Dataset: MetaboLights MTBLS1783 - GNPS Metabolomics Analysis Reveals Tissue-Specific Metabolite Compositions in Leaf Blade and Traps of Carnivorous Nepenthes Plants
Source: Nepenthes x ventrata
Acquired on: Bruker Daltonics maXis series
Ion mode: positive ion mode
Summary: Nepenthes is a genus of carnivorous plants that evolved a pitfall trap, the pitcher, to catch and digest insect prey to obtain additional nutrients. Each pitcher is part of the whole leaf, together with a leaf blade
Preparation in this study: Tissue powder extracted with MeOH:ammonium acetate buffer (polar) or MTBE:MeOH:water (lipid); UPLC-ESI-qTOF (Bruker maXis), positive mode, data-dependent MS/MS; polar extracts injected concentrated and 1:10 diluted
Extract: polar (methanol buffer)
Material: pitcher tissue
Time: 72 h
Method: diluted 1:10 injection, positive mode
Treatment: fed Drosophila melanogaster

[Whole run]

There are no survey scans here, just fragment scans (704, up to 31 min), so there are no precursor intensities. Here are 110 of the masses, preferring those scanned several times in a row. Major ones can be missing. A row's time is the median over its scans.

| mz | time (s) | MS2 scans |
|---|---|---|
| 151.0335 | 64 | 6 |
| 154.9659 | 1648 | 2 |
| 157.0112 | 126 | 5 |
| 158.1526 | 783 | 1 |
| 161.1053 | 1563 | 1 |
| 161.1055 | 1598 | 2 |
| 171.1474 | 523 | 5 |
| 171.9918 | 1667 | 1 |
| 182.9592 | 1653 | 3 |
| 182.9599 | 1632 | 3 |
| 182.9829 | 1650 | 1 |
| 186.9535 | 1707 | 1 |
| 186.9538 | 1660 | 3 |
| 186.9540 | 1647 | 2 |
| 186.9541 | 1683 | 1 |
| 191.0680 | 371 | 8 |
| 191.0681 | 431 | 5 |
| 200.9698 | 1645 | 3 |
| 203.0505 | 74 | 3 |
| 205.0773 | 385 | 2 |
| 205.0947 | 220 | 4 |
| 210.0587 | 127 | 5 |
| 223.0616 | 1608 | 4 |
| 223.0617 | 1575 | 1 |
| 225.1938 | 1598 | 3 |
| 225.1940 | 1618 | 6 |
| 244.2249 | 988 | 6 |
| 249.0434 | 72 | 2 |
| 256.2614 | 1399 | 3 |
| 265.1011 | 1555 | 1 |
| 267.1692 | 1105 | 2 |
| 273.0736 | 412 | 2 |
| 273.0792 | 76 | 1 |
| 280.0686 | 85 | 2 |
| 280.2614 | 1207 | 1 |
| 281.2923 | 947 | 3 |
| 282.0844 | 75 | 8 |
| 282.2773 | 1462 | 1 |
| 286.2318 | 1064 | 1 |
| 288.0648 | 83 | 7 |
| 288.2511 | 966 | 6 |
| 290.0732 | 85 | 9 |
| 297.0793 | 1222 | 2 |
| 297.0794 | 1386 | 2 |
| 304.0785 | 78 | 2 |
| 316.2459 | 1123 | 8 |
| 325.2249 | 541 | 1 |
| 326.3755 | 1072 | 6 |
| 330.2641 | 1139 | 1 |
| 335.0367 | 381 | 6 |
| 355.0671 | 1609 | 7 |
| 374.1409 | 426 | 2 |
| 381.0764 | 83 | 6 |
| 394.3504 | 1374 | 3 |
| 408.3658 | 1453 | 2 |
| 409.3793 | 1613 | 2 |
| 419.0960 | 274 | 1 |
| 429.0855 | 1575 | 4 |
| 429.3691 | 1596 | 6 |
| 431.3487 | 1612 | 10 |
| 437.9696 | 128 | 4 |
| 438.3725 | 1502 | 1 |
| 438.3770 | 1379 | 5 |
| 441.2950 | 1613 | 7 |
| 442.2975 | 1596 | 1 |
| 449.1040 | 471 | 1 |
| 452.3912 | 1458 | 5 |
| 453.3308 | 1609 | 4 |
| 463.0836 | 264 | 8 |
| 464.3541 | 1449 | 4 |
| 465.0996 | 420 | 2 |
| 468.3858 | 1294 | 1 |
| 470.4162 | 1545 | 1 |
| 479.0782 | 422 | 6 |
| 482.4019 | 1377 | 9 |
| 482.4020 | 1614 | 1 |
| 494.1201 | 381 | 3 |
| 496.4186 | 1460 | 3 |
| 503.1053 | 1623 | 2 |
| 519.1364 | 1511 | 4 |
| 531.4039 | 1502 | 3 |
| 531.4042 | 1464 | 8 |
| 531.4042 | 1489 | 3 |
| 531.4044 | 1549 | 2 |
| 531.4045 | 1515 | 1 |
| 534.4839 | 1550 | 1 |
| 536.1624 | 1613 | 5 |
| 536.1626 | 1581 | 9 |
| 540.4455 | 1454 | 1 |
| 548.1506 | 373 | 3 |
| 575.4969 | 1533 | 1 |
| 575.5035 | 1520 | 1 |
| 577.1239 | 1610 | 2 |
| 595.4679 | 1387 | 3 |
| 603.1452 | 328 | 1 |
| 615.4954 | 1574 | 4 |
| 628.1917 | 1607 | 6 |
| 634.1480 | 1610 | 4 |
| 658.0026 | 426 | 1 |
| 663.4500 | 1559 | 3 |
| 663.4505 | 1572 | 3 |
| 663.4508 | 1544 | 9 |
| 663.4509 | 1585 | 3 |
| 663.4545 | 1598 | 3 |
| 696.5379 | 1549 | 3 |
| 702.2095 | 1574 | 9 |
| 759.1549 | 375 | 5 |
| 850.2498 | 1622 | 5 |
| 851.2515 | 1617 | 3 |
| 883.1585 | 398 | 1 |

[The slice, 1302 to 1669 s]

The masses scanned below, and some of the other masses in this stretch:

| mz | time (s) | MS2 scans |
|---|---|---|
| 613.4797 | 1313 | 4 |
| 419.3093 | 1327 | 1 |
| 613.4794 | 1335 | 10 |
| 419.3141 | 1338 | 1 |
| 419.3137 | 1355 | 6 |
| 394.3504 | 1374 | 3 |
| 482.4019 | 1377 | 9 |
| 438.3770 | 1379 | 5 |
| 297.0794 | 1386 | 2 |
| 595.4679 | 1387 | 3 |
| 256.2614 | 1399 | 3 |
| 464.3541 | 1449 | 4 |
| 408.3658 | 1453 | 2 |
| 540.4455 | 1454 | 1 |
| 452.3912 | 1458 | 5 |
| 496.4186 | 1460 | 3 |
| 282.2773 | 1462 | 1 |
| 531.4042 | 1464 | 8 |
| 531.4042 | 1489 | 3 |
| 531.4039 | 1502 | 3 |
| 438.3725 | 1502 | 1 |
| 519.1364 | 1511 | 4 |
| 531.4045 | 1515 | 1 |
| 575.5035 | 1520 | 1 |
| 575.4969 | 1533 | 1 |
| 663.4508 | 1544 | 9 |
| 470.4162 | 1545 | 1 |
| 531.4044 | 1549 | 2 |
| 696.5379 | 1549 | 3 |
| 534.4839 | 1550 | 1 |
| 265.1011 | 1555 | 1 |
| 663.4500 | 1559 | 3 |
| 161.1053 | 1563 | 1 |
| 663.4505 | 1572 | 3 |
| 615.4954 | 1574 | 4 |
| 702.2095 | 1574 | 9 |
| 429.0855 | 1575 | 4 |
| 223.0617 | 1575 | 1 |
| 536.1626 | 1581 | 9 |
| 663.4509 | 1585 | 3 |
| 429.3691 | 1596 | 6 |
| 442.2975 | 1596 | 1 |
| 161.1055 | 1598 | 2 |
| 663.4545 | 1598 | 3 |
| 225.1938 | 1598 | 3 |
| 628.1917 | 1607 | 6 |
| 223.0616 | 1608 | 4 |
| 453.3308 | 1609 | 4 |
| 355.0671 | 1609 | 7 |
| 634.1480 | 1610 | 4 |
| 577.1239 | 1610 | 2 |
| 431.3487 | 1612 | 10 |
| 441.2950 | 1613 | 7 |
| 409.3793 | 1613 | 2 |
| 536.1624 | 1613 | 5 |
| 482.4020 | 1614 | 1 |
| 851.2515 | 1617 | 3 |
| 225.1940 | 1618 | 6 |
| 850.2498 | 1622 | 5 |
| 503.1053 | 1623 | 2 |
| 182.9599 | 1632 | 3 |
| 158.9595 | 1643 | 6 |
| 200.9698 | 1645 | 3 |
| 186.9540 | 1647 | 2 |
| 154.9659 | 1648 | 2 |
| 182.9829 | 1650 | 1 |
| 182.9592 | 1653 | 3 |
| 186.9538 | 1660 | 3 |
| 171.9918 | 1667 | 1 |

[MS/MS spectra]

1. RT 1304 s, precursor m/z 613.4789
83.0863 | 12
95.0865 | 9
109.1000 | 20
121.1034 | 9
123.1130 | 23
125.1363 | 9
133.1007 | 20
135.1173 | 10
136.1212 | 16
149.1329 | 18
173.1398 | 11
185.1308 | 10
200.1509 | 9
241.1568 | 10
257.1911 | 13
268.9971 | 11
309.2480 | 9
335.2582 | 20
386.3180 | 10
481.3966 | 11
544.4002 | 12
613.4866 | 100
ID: Ion formula probably C39H65O5+. A better scan would help confirm this.

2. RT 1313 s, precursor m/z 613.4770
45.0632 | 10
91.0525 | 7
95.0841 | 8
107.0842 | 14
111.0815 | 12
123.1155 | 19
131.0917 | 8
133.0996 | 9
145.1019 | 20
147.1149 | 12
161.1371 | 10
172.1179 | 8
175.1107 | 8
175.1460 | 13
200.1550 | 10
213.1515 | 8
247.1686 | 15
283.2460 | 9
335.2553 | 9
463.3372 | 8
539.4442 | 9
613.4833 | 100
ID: Ion formula probably C39H65O5+. A better scan would help confirm this.

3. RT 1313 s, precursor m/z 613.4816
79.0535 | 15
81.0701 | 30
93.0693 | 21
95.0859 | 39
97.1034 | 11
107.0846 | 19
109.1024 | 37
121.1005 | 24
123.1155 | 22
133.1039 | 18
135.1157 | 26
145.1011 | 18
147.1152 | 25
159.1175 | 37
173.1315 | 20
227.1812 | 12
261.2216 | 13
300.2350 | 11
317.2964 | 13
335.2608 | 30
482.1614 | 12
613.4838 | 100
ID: Ion C39H65O5+, likely [M+H]+ of C39H64O5; structure open. Estimated probability 0.83.
Peak assignments:
79.0535 C6H7+
81.0701 C6H9+
93.0693 C7H9+
95.0859 C7H11+
107.0846 C8H11+
121.1005 C9H13+
123.1155 C9H15+
135.1157 C10H15+
145.1011 C11H13+
159.1175 C12H15+
173.1315 C13H17+
261.2216 C18H29O+
613.4838 precursor

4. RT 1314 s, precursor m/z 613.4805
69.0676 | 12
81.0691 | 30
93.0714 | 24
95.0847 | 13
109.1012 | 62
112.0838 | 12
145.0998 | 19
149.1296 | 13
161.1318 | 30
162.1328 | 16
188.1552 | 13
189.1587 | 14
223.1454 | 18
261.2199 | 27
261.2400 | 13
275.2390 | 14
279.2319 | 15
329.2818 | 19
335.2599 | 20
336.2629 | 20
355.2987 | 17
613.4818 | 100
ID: Ion formula probably C39H65O5+. Estimated probability 0.55.
Peak assignments:
81.0691 C6H9+
95.0847 C7H11+
109.1012 C8H13+
145.0998 C11H13+
161.1318 C12H17+
188.1552 C14H20+•
261.2199 C18H29O+
261.2400 C15H33O3+
279.2319 C18H31O2+
329.2818 C23H37O+
335.2599 C21H35O3+
336.2629 C21H36O3+•
355.2987 C25H39O+
613.4818 precursor

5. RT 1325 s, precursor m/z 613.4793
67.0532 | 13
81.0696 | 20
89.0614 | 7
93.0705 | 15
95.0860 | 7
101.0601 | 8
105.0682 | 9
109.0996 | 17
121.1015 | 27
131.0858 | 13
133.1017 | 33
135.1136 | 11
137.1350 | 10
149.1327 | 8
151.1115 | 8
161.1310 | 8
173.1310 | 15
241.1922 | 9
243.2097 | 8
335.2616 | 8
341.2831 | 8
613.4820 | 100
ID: Ion C39H65O5+, likely [M+H]+ of C39H64O5; structure open. Estimated probability 0.87.
Peak assignments:
67.0532 C5H7+
81.0696 C6H9+
93.0705 C7H9+
95.0860 C7H11+
101.0601 C5H9O2+
121.1015 C9H13+
131.0858 C10H11+
133.1017 C10H13+
149.1327 C11H17+
151.1115 C10H15O+
161.1310 C12H17+
173.1310 C13H17+
243.2097 C18H27+
341.2831 C24H37O+
613.4820 precursor

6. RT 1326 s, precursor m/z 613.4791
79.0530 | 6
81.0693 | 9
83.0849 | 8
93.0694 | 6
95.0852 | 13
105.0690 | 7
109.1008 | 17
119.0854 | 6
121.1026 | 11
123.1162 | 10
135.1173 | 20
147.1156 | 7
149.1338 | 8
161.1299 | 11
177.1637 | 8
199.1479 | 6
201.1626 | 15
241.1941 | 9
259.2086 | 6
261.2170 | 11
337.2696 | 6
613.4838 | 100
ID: Ion C39H65O5+, likely [M+H]+ of C39H64O5; structure open. Estimated probability 0.83.
Peak assignments:
79.0530 C6H7+
81.0693 C6H9+
83.0849 C6H11+
93.0694 C7H9+
95.0852 C7H11+
105.0690 C8H9+
109.1008 C8H13+
119.0854 C9H11+
123.1162 C9H15+
135.1173 C10H15+
147.1156 C11H15+
177.1637 C13H21+
199.1479 C15H19+
201.1626 C15H21+
241.1941 C18H25+
613.4838 precursor

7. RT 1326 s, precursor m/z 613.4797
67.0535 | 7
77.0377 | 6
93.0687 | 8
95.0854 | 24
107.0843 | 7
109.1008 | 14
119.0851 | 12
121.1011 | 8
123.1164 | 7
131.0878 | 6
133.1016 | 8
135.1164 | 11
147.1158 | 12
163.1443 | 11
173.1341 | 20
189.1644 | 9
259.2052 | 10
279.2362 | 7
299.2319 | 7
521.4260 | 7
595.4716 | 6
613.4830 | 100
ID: Ion C39H65O5+, likely [M+H]+ of C39H64O5; structure open. Estimated probability 0.83.
Peak assignments:
67.0535 C5H7+
77.0377 C6H5+
93.0687 C7H9+
95.0854 C7H11+
107.0843 C8H11+
109.1008 C8H13+
119.0851 C9H11+
121.1011 C9H13+
123.1164 C9H15+
133.1016 C10H13+
135.1164 C10H15+
147.1158 C11H15+
189.1644 C14H21+
259.2052 C18H27O+
595.4716 C39H63O4+
613.4830 precursor

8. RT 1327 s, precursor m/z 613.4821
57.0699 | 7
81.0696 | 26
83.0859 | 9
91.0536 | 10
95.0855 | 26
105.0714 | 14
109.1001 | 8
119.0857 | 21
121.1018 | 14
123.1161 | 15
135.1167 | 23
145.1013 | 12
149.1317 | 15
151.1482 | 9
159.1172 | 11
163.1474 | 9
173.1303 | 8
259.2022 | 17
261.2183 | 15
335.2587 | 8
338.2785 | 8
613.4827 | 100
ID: Ion C39H65O5+, likely [M+H]+ of C39H64O5; structure open. Estimated probability 0.92. Class: Glycerolipids.
Peak assignments:
57.0699 C4H9+
81.0696 C6H9+
83.0859 C6H11+
91.0536 C7H7+
95.0855 C7H11+
109.1001 C8H13+
119.0857 C9H11+
121.1018 C9H13+
123.1161 C9H15+
135.1167 C10H15+
145.1013 C11H13+
149.1317 C11H17+
151.1482 C11H19+
159.1172 C12H15+
163.1474 C12H19+
335.2587 C21H35O3+
613.4827 precursor

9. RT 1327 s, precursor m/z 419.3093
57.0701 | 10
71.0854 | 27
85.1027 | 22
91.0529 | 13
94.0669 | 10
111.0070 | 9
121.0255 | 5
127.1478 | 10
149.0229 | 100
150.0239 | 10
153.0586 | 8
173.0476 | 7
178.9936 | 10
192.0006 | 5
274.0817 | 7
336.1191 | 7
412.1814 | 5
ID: Fragments with one fitting formula: 127.1478 C9H19+, 111.0070 C5H3O3+, 71.0854 C5H11+, 57.0701 C4H9+. No confident formula. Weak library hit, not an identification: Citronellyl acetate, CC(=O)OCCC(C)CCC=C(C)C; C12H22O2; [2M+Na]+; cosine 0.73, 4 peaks.

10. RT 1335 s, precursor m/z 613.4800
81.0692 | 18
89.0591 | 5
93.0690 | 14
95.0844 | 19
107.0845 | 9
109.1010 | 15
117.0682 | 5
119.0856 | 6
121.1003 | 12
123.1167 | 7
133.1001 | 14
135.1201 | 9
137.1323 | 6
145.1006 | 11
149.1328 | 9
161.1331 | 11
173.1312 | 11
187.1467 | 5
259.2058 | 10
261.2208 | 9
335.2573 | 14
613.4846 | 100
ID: The ion is C39H65O5+. A better scan would help confirm this. Estimated probability 0.98.
Peak assignments:
81.0692 C6H9+
93.0690 C7H9+
95.0844 C7H11+
107.0845 C8H11+
109.1010 C8H13+
119.0856 C9H11+
121.1003 C9H13+
123.1167 C9H15+
133.1001 C10H13+
137.1323 C10H17+
145.1006 C11H13+
149.1328 C11H17+
161.1331 C12H17+
173.1312 C13H17+
187.1467 C14H19+
259.2058 C18H27O+
261.2208 C18H29O+
335.2573 C21H35O3+
613.4846 precursor

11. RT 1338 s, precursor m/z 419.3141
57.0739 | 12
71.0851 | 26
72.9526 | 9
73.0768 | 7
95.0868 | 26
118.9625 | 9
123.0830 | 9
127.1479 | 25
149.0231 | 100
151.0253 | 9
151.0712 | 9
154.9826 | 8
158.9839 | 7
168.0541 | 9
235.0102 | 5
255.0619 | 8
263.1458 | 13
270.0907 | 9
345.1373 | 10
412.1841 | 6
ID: Ion C26H43O4+, likely [M+H]+ of C26H42O4; structure open. Estimated probability 0.82. Class: Benzene and substituted derivatives.
Possible structures for C26H42O4 [M+H]+ (probability):
Diisononyl phthalate, CC(C)CCCCCCOC(=O)c1ccccc1C(=O)OCCCCCCC(C)C (13%)
Octyl decyl phthalate, CCCCCCCCCCOC(=O)c1ccccc1C(=O)OCCCCCCCC (7%)
Bis(3,5,5-trimethylhexyl) phthalate, CC(CCOC(=O)c1ccccc1C(=O)OCCC(C)CC(C)(C)C)CC(C)(C)C (3%)
not listed (77%)
Peak assignments:
71.0851 C5H11+
127.1479 C9H19+
149.0231 C8H5O3+

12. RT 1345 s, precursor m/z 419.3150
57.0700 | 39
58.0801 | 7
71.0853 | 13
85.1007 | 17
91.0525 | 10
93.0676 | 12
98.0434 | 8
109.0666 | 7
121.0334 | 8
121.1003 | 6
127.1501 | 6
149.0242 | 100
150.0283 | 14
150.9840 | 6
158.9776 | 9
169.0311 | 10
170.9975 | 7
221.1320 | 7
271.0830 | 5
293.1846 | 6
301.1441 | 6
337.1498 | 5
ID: Ion C26H43O4+, likely [M+H]+ of C26H42O4; structure open. A better scan would help confirm this. Estimated probability 0.81.
Peak assignments:
57.0700 C4H9+
71.0853 C5H11+
85.1007 C6H13+
121.1003 C9H13+
149.0242 C8H5O3+
221.1320 C17H17+

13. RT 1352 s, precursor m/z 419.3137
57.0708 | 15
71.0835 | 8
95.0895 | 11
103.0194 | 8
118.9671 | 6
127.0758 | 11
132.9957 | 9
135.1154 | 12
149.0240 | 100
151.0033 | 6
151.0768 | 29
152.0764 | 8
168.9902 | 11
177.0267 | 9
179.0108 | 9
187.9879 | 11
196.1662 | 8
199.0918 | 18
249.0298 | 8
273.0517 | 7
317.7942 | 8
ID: Ion C26H43O4+, likely [M+H]+ of C26H42O4; structure open. Estimated probability 0.76.
Possible structures for C26H42O4 [M+H]+ (probability):
Diisononyl phthalate, CC(C)CCCCCCOC(=O)c1ccccc1C(=O)OCCCCCCC(C)C (13%)
bis(4,5-dimethylheptyl) benzene-1,2-dicarboxylate, CCC(C)C(C)CCCOC(=O)c1ccccc1C(=O)OCCCC(C)C(C)CC (4%)
Octyl decyl phthalate, CCCCCCCCCCOC(=O)c1ccccc1C(=O)OCCCCCCCC (4%)
not listed (79%)
Peak assignments:
57.0708 C4H9+
127.0758 C7H11O2+
135.1154 C10H15+
149.0240 C8H5O3+

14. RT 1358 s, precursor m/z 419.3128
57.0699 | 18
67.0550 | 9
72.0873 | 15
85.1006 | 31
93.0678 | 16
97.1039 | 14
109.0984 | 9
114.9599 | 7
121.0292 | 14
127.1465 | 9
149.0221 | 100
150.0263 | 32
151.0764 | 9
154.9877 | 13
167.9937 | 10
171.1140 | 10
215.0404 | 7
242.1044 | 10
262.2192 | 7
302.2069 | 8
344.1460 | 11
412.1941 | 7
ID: Ion C26H43O4+, likely [M+H]+ of C26H42O4; structure open. Estimated probability 0.82.
Peak assignments:
57.0699 C4H9+
67.0550 C5H7+
85.1006 C6H13+
121.0292 C7H5O2+
149.0221 C8H5O3+

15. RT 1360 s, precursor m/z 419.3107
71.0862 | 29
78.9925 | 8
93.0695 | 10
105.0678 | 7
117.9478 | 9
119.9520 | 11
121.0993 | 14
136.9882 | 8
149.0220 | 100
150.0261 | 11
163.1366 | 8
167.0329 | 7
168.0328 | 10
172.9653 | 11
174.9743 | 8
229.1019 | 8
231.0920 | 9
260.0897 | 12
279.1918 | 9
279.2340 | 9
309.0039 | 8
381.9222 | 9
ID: The ion is C26H43O4+. A better scan would help confirm this. Estimated probability 0.94.
Possible structures for C26H42O4 [M+H]+ (probability):
Diisononyl phthalate, CC(C)CCCCCCOC(=O)c1ccccc1C(=O)OCCCCCCC(C)C (8%)
Octyl decyl phthalate, CCCCCCCCCCOC(=O)c1ccccc1C(=O)OCCCCCCCC (4%)
not listed (88%)
Peak assignments:
71.0862 C5H11+
93.0695 C7H9+
149.0220 C8H5O3+
167.0329 C8H7O4+

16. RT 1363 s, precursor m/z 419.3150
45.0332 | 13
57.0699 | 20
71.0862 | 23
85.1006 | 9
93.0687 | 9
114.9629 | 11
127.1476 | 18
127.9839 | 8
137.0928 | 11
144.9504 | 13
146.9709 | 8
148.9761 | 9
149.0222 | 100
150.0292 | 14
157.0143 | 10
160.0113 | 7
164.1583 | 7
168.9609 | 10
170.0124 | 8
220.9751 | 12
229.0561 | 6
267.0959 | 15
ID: Ion C26H43O4+, likely [M+H]+ of C26H42O4; structure open. Estimated probability 0.78. Class: Benzene and substituted derivatives.
Possible structures for C26H42O4 [M+H]+ (probability):
Diisononyl phthalate, CC(C)CCCCCCOC(=O)c1ccccc1C(=O)OCCCCCCC(C)C (26%)
Octyl decyl phthalate, CCCCCCCCCCOC(=O)c1ccccc1C(=O)OCCCCCCCC (5%)
Bis(3,5,5-trimethylhexyl) phthalate, CC(CCOC(=O)c1ccccc1C(=O)OCCC(C)CC(C)(C)C)CC(C)(C)C (3%)
not listed (66%)
Peak assignments:
45.0332 C2H5O+
57.0699 C4H9+
71.0862 C5H11+
85.1006 C6H13+
93.0687 C7H9+
127.1476 C9H19+
149.0222 C8H5O3+

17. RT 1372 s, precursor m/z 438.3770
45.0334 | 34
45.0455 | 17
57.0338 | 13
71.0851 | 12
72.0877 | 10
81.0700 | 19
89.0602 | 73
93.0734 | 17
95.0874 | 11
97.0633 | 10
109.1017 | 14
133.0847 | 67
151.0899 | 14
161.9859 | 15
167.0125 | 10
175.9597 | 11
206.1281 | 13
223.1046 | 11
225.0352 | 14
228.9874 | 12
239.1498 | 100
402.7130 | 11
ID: Ion C23H52NO6+, likely [M+NH4]+ of C23H48O6; structure open. Estimated probability 0.74.
Possible structures for C23H48O6 [M+NH4]+ (probability):
2-[2-[2-[2-(2-tridecoxyethoxy)ethoxy]ethoxy]ethoxy]ethanol, CCCCCCCCCCCCCOCCOCCOCCOCCOCCO (39%)
CCCCCCCCCC(CCC)OCCOCCOCCOCCOCCO (4%)
not listed (57%)
Peak assignments:
45.0334 C2H5O+
57.0338 C3H5O+
71.0851 C5H11+
81.0700 C6H9+
109.1017 C8H13+
239.1498 C10H23O6+

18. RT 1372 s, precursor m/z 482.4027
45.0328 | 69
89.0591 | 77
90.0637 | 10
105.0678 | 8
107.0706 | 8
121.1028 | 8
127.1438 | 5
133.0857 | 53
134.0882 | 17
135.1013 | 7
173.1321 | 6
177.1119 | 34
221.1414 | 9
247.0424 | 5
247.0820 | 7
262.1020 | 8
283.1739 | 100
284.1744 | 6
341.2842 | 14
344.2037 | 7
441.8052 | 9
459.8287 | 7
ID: Ion C25H56NO7+, likely [M+NH4]+ of C25H52O7; structure open. Estimated probability 0.82.
Possible structures for C25H52O7 [M+NH4]+ (probability):
CCCCCCCCCCCCCOCCOCCOCCOCCOCCOCCO (12%)
CCCCCCCCCCCC(C)OCCOCCOCCOCCOCCOCCO (in silico) (7%)
not listed (81%)
Peak assignments:
45.0328 C2H5O+
107.0706 C4H11O3+
135.1013 C6H15O3+
173.1321 C13H17+
283.1739 C12H27O7+

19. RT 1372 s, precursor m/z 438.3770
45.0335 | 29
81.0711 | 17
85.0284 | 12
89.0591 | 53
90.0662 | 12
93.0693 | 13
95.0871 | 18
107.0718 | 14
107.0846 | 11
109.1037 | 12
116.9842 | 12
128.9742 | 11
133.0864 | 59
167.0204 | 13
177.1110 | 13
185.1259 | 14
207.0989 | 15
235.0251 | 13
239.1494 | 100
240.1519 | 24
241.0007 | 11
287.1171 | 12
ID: Ion C23H52NO6+, likely [M+NH4]+ of C23H48O6; structure open. A better scan would help confirm this. Estimated probability 0.71.
Possible structures for C23H48O6 [M+NH4]+ (probability):
2-[2-[2-[2-(2-tridecoxyethoxy)ethoxy]ethoxy]ethoxy]ethanol, CCCCCCCCCCCCCOCCOCCOCCOCCOCCO (25%)
not listed (75%)
Peak assignments:
45.0335 C2H5O+
85.0284 C4H5O2+
93.0693 C7H9+
107.0846 C8H11+
239.1494 C10H23O6+

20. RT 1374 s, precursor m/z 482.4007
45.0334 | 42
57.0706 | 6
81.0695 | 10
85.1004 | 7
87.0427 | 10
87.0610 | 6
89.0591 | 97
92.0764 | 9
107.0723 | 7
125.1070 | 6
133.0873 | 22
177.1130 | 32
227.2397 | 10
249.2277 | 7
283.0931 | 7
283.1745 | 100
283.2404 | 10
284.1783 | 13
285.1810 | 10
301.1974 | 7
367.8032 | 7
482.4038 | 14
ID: Ion formula probably C25H56NO7+. Estimated probability 0.85.
Peak assignments:
45.0334 C2H5O+
57.0706 C4H9+
81.0695 C6H9+
85.1004 C6H13+
87.0427 C4H7O2+
283.1745 C12H27O7+
482.4038 precursor

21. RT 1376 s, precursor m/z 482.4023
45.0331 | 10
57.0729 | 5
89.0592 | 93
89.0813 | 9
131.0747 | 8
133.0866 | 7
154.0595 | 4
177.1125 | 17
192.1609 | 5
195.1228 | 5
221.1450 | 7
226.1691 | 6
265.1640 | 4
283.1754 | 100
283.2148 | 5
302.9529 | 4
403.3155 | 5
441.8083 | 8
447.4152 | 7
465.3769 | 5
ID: Ion C25H56NO7+, likely [M+NH4]+ of C25H52O7; structure open. Estimated probability 0.81. Class: Organooxygen compounds.
Possible structures for C25H52O7 [M+NH4]+ (probability):
CCCCCCCCCCCCCOCCOCCOCCOCCOCCOCCO (12%)
CCCCCCCCCCCC(C)OCCOCCOCCOCCOCCOCCO (in silico) (7%)
not listed (81%)
Peak assignments:
45.0331 C2H5O+
195.1228 C8H19O5+
283.1754 C12H27O7+
465.3769 C25H53O7+

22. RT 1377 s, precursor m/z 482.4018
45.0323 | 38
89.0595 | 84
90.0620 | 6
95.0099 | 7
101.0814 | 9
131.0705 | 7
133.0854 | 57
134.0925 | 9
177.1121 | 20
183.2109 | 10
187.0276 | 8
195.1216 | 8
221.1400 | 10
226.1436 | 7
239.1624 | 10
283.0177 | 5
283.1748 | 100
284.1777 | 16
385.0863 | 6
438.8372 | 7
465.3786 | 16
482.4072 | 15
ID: Ion C25H56NO7+, likely [M+NH4]+ of C25H52O7; structure open. Estimated probability 0.82.
Possible structures for C25H52O7 [M+NH4]+ (probability):
CCCCCCCCCCCCCOCCOCCOCCOCCOCCOCCO (12%)
CCCCCCCCCCCC(C)OCCOCCOCCOCCOCCOCCO (in silico) (7%)
not listed (81%)
Peak assignments:
45.0323 C2H5O+
131.0705 C6H11O3+
183.2109 C13H27+
195.1216 C8H19O5+
226.1436 C12H20NO3+
239.1624 C14H23O3+
283.1748 C12H27O7+
465.3786 C25H53O7+
482.4072 precursor

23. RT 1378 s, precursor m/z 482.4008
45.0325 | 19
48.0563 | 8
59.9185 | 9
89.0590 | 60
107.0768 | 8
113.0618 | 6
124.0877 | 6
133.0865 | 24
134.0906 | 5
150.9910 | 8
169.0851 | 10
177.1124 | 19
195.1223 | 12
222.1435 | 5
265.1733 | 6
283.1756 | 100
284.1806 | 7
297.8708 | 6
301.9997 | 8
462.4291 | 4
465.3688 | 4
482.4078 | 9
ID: Ion C25H56NO7+, likely [M+NH4]+ of C25H52O7; structure open. Estimated probability 0.82.
Possible structures for C25H52O7 [M+NH4]+ (probability):
CCCCCCCCCCCCCOCCOCCOCCOCCOCCOCCO (12%)
CCCCCCCCCCCC(C)OCCOCCOCCOCCOCCOCCO (in silico) (7%)
not listed (81%)
Peak assignments:
45.0325 C2H5O+
169.0851 C9H13O3+
195.1223 C8H19O5+
283.1756 C12H27O7+
482.4078 precursor

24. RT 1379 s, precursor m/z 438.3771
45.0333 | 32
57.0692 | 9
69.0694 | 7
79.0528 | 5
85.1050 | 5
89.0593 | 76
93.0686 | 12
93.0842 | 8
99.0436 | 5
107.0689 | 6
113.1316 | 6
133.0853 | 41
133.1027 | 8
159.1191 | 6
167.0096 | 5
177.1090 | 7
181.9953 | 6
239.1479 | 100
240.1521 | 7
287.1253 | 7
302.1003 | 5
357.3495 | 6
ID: Ion formula probably C23H52NO6+. Estimated probability 0.58.
Possible structures for C23H48O6 [M+NH4]+ (probability):
2-[2-[2-[2-(2-tridecoxyethoxy)ethoxy]ethoxy]ethoxy]ethanol, CCCCCCCCCCCCCOCCOCCOCCOCCOCCO (39%)
not listed (61%)
Peak assignments:
45.0333 C2H5O+
57.0692 C4H9+
69.0694 C5H9+
93.0686 C7H9+
99.0436 C5H7O2+
107.0689 C4H11O3+
113.1316 C8H17+
239.1479 C10H23O6+

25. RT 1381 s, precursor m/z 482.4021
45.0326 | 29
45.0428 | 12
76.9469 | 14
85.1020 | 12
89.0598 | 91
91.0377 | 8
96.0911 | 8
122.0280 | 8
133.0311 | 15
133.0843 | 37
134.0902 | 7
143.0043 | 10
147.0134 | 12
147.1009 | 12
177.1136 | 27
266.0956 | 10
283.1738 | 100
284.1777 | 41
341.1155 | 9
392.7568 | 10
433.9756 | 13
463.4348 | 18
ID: Ion formula probably C25H56NO7+. A better scan would help confirm this. Estimated probability 0.84.
Peak assignments:
45.0326 C2H5O+
85.1020 C6H13+
91.0377 C3H7O3+
147.1009 C7H15O3+
283.1738 C12H27O7+

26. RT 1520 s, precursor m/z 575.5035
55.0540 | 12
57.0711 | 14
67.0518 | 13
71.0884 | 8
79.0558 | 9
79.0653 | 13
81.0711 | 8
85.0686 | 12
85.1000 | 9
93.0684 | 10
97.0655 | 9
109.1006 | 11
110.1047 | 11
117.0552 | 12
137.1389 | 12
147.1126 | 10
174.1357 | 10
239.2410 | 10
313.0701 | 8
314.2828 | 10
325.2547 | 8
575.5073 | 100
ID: Ion formula probably C37H67O4+.

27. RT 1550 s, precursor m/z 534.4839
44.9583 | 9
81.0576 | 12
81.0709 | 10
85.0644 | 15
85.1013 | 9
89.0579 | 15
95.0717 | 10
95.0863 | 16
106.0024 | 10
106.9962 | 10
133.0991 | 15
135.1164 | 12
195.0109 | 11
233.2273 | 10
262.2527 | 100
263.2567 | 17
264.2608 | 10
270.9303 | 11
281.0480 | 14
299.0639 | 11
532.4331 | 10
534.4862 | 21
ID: Fragments with one fitting formula: 135.1164 C10H15+, 95.0863 C7H11+, 85.1013 C6H13+, 81.0709 C6H9+. No confident formula. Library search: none.

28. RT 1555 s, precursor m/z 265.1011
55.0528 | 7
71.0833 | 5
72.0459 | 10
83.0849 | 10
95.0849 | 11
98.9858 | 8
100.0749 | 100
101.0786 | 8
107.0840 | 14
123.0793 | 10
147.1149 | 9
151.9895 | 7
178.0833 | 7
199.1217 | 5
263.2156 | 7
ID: Fragments with one fitting formula: 95.0849 C7H11+, 83.0849 C6H11+. No confident formula. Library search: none.

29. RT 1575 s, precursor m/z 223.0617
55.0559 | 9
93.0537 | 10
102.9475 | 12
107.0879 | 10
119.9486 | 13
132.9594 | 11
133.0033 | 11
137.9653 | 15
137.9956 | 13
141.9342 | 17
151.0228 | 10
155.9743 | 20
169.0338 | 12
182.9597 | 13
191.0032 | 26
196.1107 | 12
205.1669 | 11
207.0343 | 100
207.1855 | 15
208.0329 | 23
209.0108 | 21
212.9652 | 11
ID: Fragments with one fitting formula: 93.0537 C3H9O3+. No confident formula. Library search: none.

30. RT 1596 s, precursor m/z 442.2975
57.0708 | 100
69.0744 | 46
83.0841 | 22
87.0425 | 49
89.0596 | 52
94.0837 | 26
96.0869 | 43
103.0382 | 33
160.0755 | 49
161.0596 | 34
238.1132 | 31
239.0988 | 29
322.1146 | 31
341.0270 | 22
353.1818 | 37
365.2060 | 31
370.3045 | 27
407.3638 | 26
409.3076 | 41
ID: Fragments with one fitting formula: 103.0382 C4H7O3+, 89.0596 C4H9O2+, 83.0841 C6H11+, 57.0708 C4H9+. No confident formula. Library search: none.

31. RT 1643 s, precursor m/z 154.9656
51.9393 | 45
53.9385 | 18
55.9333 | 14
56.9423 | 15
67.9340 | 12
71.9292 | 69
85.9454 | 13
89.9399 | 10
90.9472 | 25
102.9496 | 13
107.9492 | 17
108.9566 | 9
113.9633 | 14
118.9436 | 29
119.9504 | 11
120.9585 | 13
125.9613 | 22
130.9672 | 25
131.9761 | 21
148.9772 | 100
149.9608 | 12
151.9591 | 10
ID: No confident formula. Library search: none.

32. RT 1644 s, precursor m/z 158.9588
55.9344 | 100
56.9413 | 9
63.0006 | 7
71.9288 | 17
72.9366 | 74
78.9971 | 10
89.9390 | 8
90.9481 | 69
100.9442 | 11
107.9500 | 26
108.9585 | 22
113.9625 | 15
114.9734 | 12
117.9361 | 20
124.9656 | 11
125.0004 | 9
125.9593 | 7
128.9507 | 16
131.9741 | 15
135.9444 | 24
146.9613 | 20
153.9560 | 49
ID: Likely inorganic or metal-containing ion. Estimated probability 0.80.

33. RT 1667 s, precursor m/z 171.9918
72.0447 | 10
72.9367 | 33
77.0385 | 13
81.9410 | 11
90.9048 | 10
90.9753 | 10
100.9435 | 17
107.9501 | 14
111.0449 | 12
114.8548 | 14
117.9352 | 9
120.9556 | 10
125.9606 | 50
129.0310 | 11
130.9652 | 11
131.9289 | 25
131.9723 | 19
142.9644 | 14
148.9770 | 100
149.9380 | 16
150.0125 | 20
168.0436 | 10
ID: No confident formula. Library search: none.

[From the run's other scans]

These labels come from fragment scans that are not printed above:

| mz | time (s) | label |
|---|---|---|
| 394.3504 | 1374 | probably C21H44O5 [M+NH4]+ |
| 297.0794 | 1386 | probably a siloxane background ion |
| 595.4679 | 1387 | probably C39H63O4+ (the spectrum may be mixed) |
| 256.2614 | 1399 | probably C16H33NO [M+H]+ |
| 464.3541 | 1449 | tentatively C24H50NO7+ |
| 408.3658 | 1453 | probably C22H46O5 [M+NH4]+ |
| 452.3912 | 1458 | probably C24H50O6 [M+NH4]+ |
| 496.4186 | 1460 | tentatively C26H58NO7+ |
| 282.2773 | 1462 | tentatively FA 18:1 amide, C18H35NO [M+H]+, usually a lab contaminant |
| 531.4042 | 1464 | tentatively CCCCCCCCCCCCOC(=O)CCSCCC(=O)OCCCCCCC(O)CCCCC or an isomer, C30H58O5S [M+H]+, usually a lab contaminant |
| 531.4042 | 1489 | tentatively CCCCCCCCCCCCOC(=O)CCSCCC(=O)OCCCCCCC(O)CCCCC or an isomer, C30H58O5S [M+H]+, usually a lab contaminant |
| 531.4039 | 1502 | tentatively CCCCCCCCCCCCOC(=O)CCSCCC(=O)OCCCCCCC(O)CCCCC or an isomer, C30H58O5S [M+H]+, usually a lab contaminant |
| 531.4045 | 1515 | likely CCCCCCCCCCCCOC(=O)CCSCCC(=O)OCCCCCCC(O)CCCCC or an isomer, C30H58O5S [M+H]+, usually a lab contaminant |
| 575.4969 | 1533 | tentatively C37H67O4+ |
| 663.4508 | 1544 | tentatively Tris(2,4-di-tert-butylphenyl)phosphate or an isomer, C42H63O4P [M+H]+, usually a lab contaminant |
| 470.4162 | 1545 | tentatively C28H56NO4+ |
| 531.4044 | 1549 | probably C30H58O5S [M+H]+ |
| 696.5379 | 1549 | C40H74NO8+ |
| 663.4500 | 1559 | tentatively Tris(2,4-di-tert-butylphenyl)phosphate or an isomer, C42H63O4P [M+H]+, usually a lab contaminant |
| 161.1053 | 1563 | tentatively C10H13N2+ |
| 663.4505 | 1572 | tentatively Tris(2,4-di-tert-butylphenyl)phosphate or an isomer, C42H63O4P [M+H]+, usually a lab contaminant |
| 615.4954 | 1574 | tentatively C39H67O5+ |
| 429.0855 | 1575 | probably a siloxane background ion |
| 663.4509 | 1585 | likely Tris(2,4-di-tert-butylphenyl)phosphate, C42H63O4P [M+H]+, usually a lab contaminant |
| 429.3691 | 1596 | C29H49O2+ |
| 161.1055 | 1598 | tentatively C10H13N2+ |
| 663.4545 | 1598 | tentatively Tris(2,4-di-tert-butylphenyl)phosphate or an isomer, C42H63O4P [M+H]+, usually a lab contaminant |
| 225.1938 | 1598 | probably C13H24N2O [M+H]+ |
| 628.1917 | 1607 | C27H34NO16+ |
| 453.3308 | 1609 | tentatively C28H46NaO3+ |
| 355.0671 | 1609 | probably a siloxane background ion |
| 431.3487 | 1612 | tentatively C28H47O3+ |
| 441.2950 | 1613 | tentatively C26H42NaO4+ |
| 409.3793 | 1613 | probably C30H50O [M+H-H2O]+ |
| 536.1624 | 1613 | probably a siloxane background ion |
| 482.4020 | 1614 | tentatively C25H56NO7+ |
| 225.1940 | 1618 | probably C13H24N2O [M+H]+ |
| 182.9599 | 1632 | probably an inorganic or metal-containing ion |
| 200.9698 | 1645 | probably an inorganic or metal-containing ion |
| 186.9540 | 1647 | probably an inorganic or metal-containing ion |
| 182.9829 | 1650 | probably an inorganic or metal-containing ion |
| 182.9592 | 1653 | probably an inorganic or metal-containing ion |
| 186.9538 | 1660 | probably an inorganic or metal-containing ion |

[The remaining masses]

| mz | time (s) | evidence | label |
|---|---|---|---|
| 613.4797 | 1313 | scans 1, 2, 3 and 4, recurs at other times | probably C39H64O5 [M+H]+ (perhaps background, or a peak's tail) |
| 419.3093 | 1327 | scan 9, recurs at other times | not assigned (perhaps background, or a peak's tail) |
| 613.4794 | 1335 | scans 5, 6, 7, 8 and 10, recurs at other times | probably C39H64O5 [M+H]+ (perhaps background, or a peak's tail) |
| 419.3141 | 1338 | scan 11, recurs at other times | probably C26H42O4 [M+H]+ (perhaps background, or a peak's tail) |
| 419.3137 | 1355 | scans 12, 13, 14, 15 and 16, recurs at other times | probably C26H42O4 [M+H]+ (perhaps background, or a peak's tail) |
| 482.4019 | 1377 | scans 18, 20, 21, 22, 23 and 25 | probably C25H52O7 [M+NH4]+ |
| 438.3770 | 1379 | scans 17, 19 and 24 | probably C23H48O6 [M+NH4]+ |
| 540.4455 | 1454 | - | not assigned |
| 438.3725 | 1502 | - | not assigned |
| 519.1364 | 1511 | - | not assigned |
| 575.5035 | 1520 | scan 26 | tentatively C37H67O4+ |
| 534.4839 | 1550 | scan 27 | not assigned |
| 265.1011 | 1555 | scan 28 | not assigned |
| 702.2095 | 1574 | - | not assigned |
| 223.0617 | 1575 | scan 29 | not assigned |
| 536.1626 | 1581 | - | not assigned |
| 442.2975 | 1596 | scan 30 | not assigned |
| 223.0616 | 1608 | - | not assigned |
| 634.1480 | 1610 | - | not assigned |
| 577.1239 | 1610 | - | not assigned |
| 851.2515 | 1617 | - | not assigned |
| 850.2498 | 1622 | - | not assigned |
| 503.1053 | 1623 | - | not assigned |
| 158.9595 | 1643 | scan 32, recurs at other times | probably an inorganic or metal-containing ion (perhaps background, or a peak's tail) |
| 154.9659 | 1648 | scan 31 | not assigned |
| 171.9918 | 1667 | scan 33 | not assigned |